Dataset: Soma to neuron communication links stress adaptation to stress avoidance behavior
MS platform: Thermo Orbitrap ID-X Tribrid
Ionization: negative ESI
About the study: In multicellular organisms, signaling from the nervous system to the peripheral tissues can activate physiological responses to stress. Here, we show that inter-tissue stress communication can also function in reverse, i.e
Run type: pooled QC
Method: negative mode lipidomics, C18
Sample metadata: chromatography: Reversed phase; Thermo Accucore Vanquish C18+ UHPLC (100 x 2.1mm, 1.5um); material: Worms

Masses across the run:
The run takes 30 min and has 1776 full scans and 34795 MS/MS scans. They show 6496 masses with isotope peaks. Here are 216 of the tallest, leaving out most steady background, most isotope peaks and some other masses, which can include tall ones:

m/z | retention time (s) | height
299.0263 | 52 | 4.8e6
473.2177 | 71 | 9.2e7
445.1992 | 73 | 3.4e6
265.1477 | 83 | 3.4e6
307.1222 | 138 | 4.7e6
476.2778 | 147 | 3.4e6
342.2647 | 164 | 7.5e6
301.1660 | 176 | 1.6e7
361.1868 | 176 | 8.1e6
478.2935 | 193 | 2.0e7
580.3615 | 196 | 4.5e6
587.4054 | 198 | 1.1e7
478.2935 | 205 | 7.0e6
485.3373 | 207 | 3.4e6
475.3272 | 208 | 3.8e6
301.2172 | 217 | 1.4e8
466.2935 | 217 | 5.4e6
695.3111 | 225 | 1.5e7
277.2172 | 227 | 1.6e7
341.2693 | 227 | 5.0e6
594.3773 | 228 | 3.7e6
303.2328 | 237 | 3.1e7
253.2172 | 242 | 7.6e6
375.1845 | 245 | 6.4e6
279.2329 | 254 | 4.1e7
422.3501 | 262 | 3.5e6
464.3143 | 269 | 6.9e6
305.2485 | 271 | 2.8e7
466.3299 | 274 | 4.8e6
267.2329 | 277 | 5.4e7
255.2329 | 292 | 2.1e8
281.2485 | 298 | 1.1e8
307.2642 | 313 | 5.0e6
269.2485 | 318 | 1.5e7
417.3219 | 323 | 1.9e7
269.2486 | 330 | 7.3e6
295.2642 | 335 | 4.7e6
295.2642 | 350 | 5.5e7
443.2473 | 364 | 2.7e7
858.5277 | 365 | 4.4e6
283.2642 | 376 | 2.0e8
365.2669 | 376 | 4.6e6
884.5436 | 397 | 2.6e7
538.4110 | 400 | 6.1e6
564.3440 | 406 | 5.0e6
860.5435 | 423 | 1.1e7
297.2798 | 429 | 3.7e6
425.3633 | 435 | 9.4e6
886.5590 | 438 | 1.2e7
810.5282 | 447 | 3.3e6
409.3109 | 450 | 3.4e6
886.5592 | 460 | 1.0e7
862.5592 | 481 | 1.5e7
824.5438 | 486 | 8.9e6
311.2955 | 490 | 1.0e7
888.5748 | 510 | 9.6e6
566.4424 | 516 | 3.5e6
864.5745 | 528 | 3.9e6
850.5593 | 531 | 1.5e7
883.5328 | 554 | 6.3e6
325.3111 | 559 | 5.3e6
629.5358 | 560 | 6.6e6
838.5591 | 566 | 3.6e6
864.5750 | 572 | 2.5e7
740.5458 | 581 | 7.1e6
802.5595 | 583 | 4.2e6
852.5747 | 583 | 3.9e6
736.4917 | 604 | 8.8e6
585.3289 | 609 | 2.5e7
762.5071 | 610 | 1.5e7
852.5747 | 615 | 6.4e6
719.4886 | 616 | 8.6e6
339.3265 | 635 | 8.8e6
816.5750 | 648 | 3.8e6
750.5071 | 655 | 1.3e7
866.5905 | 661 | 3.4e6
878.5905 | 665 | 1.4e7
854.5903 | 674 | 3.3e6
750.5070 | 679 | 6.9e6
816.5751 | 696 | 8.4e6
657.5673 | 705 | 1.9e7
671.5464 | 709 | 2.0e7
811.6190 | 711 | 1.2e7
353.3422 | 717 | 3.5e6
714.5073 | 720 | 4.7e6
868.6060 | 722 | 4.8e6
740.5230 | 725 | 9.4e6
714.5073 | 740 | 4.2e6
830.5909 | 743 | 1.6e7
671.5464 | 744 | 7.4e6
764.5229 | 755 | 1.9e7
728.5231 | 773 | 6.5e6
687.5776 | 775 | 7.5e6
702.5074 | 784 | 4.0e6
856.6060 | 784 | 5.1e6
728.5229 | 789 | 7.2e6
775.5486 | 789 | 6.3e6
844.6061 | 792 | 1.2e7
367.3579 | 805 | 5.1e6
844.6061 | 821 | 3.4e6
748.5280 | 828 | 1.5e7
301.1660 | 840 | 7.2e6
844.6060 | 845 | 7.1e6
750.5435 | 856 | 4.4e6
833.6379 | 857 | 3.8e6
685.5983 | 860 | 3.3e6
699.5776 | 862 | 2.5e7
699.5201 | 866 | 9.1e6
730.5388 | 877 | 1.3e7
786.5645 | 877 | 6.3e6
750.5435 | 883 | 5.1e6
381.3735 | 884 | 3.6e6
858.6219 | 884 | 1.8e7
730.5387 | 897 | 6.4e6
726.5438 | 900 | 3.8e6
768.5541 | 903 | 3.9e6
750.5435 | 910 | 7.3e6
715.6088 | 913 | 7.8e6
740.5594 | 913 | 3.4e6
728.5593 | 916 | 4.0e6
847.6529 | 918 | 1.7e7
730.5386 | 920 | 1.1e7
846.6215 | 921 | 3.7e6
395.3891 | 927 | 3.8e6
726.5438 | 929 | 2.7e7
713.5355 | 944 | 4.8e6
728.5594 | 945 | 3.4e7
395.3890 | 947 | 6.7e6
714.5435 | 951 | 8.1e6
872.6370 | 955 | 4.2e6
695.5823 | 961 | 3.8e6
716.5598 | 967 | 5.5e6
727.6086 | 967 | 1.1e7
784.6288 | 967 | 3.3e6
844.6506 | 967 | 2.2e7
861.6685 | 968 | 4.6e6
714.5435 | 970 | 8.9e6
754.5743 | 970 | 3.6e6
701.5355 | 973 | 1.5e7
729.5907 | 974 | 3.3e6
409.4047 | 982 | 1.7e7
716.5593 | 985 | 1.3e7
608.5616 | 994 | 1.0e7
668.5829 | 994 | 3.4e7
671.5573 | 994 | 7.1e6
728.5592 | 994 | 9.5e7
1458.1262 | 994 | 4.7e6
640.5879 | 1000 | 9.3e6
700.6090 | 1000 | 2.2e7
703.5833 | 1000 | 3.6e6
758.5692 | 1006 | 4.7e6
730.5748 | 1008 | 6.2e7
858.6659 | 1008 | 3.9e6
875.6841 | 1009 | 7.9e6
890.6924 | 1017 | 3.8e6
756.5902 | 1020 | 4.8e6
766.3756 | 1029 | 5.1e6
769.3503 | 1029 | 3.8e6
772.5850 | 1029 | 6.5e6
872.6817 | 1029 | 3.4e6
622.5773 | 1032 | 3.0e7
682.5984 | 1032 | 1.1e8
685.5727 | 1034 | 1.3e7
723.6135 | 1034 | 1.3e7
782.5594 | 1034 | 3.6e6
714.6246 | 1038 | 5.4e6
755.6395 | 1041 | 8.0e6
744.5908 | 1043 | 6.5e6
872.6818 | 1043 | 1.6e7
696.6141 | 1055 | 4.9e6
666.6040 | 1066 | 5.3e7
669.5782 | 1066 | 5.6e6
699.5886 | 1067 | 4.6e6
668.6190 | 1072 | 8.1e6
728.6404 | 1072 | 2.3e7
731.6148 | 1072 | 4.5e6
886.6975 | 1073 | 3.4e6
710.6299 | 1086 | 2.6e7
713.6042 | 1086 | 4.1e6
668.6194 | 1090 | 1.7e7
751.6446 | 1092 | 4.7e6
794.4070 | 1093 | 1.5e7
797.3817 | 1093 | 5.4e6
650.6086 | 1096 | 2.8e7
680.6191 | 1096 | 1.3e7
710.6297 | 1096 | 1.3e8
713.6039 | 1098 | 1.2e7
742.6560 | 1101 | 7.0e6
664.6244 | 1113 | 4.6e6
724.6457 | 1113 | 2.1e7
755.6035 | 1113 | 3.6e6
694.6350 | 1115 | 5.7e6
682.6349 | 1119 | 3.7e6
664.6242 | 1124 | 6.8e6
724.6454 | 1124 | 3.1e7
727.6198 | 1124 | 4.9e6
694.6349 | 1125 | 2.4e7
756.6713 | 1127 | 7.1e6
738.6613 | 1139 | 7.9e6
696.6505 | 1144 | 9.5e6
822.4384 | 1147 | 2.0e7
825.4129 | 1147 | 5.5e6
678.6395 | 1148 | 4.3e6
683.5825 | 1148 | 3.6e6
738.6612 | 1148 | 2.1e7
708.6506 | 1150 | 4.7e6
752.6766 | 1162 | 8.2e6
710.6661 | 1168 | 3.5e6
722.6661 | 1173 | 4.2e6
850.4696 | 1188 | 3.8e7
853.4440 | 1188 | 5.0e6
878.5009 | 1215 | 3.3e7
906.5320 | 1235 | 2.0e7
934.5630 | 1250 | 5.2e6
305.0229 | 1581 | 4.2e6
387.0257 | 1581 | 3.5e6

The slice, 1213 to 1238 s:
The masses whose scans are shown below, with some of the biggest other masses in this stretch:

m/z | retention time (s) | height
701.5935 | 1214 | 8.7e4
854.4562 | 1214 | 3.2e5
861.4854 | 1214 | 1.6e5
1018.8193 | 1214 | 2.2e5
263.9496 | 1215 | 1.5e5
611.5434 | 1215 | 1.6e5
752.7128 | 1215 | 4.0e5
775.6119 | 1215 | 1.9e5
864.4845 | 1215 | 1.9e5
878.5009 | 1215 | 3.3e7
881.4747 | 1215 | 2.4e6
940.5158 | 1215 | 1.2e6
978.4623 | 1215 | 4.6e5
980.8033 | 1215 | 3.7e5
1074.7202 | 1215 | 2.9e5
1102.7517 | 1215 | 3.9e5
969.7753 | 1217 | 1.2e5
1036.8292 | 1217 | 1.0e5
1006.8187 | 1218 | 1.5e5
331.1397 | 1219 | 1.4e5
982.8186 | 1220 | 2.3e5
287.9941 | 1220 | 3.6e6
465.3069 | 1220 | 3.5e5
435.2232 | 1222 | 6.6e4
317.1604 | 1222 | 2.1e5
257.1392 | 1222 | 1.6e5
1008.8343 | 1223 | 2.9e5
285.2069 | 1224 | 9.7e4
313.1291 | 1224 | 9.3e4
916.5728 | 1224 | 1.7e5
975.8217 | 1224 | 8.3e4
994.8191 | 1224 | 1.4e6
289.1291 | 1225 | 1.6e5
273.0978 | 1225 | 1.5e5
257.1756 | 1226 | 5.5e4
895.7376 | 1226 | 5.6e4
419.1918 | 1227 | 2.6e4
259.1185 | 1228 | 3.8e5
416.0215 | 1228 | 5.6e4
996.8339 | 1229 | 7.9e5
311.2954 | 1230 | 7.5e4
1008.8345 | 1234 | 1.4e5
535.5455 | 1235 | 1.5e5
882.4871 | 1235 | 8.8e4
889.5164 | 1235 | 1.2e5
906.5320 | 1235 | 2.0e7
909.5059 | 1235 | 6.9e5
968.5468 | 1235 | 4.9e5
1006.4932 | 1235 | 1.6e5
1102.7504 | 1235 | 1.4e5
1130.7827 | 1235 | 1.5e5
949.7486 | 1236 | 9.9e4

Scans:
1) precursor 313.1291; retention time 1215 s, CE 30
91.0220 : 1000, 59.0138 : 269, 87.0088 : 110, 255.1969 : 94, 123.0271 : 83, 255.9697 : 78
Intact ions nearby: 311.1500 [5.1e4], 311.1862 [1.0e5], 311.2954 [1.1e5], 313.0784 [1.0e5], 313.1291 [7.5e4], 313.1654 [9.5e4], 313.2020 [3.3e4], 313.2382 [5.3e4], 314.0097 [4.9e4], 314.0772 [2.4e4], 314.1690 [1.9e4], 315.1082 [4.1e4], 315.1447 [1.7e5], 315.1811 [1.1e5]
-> Ion formula probably C15H21O7-. Another ion of the same compound would help confirm this. Some main peaks are unassigned, so the spectrum may be mixed. The spectrum may be mixed.

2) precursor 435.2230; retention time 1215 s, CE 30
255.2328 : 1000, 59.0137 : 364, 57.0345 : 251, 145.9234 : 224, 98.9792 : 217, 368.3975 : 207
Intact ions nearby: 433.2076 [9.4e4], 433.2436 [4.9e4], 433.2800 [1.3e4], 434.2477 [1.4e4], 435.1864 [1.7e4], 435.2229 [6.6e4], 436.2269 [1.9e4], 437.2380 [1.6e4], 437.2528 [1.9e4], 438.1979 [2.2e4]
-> Ion formula probably C20H35O10-. Another ion of the same compound would help confirm this.
Fragment ions: 255.2328: C16H31O2- (C4H4O8 lost); 59.0137: C2H3O2-; 57.0345: C3H5O-

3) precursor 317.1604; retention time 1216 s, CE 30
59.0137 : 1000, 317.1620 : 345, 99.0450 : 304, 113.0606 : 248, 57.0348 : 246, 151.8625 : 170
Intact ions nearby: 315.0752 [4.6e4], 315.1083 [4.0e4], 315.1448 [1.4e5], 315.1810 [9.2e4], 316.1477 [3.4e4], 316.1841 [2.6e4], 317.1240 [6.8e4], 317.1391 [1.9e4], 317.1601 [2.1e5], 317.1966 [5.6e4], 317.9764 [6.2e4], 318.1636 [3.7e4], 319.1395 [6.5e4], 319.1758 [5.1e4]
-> Ion formula probably C15H25O7-.
Fragment ions: 317.1620: C15H25O7- (precursor); 113.0606: C6H9O2-; 99.0450: C5H7O2-; 59.0137: C2H3O2-; 57.0348: C3H5O-

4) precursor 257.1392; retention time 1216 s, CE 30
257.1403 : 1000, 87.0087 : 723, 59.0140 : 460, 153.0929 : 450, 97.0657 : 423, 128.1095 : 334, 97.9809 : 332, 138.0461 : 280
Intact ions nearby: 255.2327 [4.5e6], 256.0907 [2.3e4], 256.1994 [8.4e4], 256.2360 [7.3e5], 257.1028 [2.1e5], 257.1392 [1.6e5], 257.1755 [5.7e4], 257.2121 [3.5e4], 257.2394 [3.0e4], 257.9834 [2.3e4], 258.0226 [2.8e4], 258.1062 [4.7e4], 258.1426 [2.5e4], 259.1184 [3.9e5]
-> Ion formula C13H21O5-; adduct and structure open. A better scan would help confirm this. The spectrum may be mixed.
Fragment ions: 257.1403: C13H21O5- (precursor); 153.0929: C9H13O2- (C4H8O3 lost); 97.0657: C6H9O- (C7H12O4 lost); 87.0087: C3H3O3- (C10H18O2 lost); 59.0140: C2H3O2- (C11H18O3 lost)

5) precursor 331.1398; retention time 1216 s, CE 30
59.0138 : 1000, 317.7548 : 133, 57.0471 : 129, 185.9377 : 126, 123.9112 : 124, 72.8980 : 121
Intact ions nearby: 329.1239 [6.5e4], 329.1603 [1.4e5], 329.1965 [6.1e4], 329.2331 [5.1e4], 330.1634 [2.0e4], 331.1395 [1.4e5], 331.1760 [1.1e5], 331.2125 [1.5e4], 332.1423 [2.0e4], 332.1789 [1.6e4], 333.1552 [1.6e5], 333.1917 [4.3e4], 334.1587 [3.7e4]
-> Ion formula C15H23O8-; adduct and structure open. A better scan would help confirm this.
Fragment ions: 59.0138: C2H3O2-

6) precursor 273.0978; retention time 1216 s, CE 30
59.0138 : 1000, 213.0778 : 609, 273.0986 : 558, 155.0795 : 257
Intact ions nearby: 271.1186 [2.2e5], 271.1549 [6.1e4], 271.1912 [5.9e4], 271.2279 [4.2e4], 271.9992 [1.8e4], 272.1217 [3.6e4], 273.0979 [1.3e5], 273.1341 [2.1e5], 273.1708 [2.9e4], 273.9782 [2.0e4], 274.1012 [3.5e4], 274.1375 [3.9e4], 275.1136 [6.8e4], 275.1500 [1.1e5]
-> Ion formula probably C12H17O7-. The spectrum may be mixed.
Fragment ions: 273.0986: C12H17O7- (precursor); 213.0778: C10H13O5- (C2H4O2 lost); 59.0138: C2H3O2-

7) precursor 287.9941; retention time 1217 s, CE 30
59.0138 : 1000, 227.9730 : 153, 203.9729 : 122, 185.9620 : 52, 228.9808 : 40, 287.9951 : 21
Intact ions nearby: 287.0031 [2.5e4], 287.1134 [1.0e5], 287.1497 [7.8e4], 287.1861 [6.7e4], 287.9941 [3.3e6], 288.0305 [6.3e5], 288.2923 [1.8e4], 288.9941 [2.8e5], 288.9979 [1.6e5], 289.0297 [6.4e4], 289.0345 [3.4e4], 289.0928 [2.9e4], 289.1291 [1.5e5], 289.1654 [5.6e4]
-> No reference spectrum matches. Formula candidates: C8H8N3O5P2- 0.49. Mass differences fit C2H4O2 to 227.9730.

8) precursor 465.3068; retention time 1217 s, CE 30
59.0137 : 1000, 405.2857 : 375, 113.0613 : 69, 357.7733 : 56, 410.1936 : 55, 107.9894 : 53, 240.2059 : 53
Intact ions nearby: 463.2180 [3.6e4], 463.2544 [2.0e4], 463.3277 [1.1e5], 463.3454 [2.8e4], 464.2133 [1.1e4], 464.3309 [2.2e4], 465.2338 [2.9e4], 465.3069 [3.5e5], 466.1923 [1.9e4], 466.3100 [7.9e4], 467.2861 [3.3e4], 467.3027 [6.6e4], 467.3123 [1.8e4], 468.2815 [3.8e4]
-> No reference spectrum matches. Formula candidates: C23H45O9- 0.71. If C23H45O9-: fragment formulas: 405.2857 C21H41O7-, 113.0613 C6H9O2-, 59.0137 C2H3O2-. Mass differences fit C2H4O2 to 405.2857.

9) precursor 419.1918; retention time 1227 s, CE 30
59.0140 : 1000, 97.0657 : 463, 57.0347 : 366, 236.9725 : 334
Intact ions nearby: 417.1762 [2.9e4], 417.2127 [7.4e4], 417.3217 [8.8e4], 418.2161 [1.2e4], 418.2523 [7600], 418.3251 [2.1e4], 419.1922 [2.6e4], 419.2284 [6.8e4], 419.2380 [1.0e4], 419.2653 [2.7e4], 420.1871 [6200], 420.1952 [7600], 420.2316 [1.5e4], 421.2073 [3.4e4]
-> Ion formula C19H31O10-; adduct and structure open.
Fragment ions: 97.0657: C6H9O-; 59.0140: C2H3O2-; 57.0347: C3H5O-

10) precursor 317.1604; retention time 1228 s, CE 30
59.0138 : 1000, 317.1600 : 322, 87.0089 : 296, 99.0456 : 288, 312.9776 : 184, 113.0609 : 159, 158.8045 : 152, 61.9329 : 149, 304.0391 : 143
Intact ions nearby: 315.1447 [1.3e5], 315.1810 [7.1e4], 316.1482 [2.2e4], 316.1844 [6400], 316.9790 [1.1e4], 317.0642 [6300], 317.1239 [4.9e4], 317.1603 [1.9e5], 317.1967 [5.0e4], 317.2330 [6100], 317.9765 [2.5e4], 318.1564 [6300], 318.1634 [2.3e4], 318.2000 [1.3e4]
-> Ion formula C15H25O7-; adduct and structure open.
Fragment ions: 317.1600: C15H25O7- (precursor); 113.0609: C6H9O2-; 99.0456: C5H7O2-; 87.0089: C3H3O3-; 59.0138: C2H3O2-

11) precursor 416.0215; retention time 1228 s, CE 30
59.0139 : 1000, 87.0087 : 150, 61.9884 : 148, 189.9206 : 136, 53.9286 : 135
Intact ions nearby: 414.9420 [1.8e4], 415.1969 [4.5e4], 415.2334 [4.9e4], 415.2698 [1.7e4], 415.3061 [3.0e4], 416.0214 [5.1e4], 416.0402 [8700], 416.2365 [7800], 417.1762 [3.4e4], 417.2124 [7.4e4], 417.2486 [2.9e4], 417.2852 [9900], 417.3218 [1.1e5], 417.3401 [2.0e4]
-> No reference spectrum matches. Formula candidates: C13H10N3O13- 0.60; C14H14N3O8S2- 0.10. If C13H10N3O13-: assigned product ions: 87.0087 C3H3O3-, 59.0139 C2H3O2-. The spectrum may be mixed.

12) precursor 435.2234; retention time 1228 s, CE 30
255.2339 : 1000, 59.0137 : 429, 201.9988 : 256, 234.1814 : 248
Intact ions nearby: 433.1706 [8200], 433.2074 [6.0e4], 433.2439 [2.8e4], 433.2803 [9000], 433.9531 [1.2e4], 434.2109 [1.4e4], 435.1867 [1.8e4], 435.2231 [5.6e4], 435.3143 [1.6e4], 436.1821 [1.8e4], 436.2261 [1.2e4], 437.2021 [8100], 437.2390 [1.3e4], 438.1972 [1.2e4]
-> Ion formula C20H35O10-; adduct and structure open. Another ion of the same compound would help confirm this.
Fragment ions: 255.2339: C16H31O2- (C4H4O8 lost); 59.0137: C2H3O2-

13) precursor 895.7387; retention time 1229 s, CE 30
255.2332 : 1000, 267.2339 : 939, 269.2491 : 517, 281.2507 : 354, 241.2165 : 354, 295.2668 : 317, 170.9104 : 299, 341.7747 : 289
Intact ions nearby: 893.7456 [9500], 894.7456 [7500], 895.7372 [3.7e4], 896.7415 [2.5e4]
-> Ion formula probably C57H99O7-.
Fragment ions: 269.2491: C17H33O2-; 267.2339: C17H31O2-; 255.2332: C16H31O2-; 241.2165: C15H29O2-

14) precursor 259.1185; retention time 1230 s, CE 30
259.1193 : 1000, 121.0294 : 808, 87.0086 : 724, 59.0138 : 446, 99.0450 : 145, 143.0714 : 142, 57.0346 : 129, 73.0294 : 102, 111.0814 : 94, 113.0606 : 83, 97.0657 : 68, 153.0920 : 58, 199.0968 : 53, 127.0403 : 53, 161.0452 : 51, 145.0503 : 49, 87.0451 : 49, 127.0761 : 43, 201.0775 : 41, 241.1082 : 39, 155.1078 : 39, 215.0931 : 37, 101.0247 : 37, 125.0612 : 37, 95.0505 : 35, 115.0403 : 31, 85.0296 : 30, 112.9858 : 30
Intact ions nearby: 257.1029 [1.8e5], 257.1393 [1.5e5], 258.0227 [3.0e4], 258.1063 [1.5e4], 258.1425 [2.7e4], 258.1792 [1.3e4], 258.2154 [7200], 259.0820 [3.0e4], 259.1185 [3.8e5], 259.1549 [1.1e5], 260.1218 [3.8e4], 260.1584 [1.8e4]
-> Ion formula C12H19O6-; adduct and structure open.
Fragment ions: 259.1193: C12H19O6- (precursor); 241.1082: C12H17O5- (H2O lost); 215.0931: C10H15O5- (C2H4O lost); 201.0775: C9H13O5- (C3H6O lost); 199.0968: C10H15O4- (C2H4O2 lost); 161.0452: C6H9O5- (C6H10O lost); 155.1078: C9H15O2- (C3H4O4 lost); 153.0920: C9H13O2- (C3H6O4 lost); 145.0503: C6H9O4- (C6H10O2 lost); 143.0714: C7H11O3- (C5H8O3 lost); 127.0761: C7H11O2- (C5H8O4 lost); 127.0403: C6H7O3- (C6H12O3 lost); 125.0612: C7H9O2- (C5H10O4 lost); 121.0294: C7H5O2-; 113.0606: C6H9O2- (C6H10O4 lost); 111.0814: C7H11O- (C5H8O5 lost); 101.0247: C4H5O3- (C8H14O3 lost); 99.0450: C5H7O2- (C7H12O4 lost); 97.0657: C6H9O- (C6H10O5 lost); 95.0505: C6H7O- (C6H12O5 lost); 87.0451: C4H7O2- (C8H12O4 lost); 87.0086: C3H3O3- (C9H16O3 lost); 73.0294: C3H5O2- (C9H14O4 lost); 59.0138: C2H3O2-; 57.0346: C3H5O-

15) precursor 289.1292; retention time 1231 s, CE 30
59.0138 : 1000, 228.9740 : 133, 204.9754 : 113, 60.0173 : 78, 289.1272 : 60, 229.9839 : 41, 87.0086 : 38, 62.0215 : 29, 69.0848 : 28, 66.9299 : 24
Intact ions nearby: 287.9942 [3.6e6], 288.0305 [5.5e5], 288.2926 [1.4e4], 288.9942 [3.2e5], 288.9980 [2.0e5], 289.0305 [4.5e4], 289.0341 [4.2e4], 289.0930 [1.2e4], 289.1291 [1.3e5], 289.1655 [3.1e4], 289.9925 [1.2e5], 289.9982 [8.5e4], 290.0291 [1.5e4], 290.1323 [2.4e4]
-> Ion formula C13H21O7-; adduct and structure open. Another ion of the same compound would help confirm this.
Fragment ions: 289.1272: C13H21O7- (precursor); 59.0138: C2H3O2-

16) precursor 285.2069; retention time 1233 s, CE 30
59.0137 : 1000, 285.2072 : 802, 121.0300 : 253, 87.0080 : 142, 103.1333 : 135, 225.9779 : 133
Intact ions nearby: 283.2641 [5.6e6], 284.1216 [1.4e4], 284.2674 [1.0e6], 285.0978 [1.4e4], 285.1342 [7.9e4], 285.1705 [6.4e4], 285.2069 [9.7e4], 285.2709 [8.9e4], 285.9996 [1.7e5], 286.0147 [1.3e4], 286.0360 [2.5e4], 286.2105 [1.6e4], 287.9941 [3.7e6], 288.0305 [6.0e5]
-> Ion formula C16H29O4-; adduct and structure open.
Fragment ions: 285.2072: C16H29O4- (precursor); 121.0300: C7H5O2-; 87.0080: C3H3O3- (C13H26O lost); 59.0137: C2H3O2-

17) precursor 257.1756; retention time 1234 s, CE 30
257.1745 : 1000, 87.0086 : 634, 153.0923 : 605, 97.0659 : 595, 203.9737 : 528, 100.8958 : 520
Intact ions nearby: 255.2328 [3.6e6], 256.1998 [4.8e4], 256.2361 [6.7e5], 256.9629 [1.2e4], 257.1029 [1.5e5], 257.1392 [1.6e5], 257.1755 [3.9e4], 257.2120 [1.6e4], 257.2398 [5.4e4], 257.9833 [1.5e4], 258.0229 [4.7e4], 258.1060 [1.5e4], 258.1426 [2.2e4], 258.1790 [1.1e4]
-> Ion formula C14H25O4-; adduct and structure open.
Fragment ions: 257.1745: C14H25O4- (precursor); 153.0923: C9H13O2- (C5H12O2 lost); 97.0659: C6H9O- (C8H16O3 lost); 87.0086: C3H3O3- (C11H22O lost)

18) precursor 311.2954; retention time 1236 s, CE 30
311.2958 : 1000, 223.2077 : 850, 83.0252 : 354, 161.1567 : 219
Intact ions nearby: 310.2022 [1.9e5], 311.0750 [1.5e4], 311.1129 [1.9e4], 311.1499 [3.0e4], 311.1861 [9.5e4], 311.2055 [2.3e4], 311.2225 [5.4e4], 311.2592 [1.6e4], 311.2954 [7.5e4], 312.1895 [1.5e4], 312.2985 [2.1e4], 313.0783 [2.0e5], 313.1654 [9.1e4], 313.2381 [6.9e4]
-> Ion formula C20H39O2-; adduct and structure open.
Fragment ions: 311.2958: C20H39O2- (precursor); 223.2077: C15H27O- (C5H12O lost)

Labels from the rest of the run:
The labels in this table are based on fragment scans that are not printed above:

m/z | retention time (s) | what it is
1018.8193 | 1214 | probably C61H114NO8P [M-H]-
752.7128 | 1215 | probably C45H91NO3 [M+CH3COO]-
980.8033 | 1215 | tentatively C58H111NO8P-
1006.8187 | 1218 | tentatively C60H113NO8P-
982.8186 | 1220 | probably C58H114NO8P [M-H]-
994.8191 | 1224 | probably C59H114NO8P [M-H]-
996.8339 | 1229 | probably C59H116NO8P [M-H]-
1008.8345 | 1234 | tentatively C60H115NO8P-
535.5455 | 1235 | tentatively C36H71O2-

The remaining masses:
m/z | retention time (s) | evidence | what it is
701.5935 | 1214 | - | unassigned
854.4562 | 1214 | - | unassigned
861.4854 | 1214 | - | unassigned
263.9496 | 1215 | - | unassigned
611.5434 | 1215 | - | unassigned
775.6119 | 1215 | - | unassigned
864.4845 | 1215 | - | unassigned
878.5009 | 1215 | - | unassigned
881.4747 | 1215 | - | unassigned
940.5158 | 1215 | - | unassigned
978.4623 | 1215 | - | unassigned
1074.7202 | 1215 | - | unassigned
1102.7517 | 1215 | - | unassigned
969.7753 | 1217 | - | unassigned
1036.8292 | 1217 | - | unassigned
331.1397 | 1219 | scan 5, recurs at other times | probably C15H23O8- (perhaps background, or a peak's tail)
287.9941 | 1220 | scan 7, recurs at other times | unassigned (perhaps background, or a peak's tail)
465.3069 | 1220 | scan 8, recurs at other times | unassigned (perhaps background, or a peak's tail)
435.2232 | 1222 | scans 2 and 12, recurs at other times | tentatively C20H35O10- (perhaps background, or a peak's tail)
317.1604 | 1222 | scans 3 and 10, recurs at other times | tentatively C15H25O7- (perhaps background, or a peak's tail)
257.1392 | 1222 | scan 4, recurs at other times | probably C13H21O5- (the spectrum may be mixed) (perhaps background, or a peak's tail)
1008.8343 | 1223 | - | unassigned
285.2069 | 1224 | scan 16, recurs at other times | C16H29O4- (perhaps background, or a peak's tail)
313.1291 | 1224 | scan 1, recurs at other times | tentatively C15H21O7- (the spectrum may be mixed) (perhaps background, or a peak's tail)
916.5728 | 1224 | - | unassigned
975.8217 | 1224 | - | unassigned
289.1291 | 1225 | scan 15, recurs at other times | probably C13H21O7- (perhaps background, or a peak's tail)
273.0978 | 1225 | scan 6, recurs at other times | tentatively C12H17O7- (the spectrum may be mixed) (perhaps background, or a peak's tail)
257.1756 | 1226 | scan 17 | C14H25O4-
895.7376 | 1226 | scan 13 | tentatively C57H99O7-
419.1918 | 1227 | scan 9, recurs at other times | C19H31O10- (perhaps background, or a peak's tail)
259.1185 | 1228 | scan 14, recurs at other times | C12H19O6- (perhaps background, or a peak's tail)
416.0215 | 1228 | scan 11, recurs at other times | unassigned (perhaps background, or a peak's tail)
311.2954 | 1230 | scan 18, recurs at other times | C20H39O2- (perhaps background, or a peak's tail)
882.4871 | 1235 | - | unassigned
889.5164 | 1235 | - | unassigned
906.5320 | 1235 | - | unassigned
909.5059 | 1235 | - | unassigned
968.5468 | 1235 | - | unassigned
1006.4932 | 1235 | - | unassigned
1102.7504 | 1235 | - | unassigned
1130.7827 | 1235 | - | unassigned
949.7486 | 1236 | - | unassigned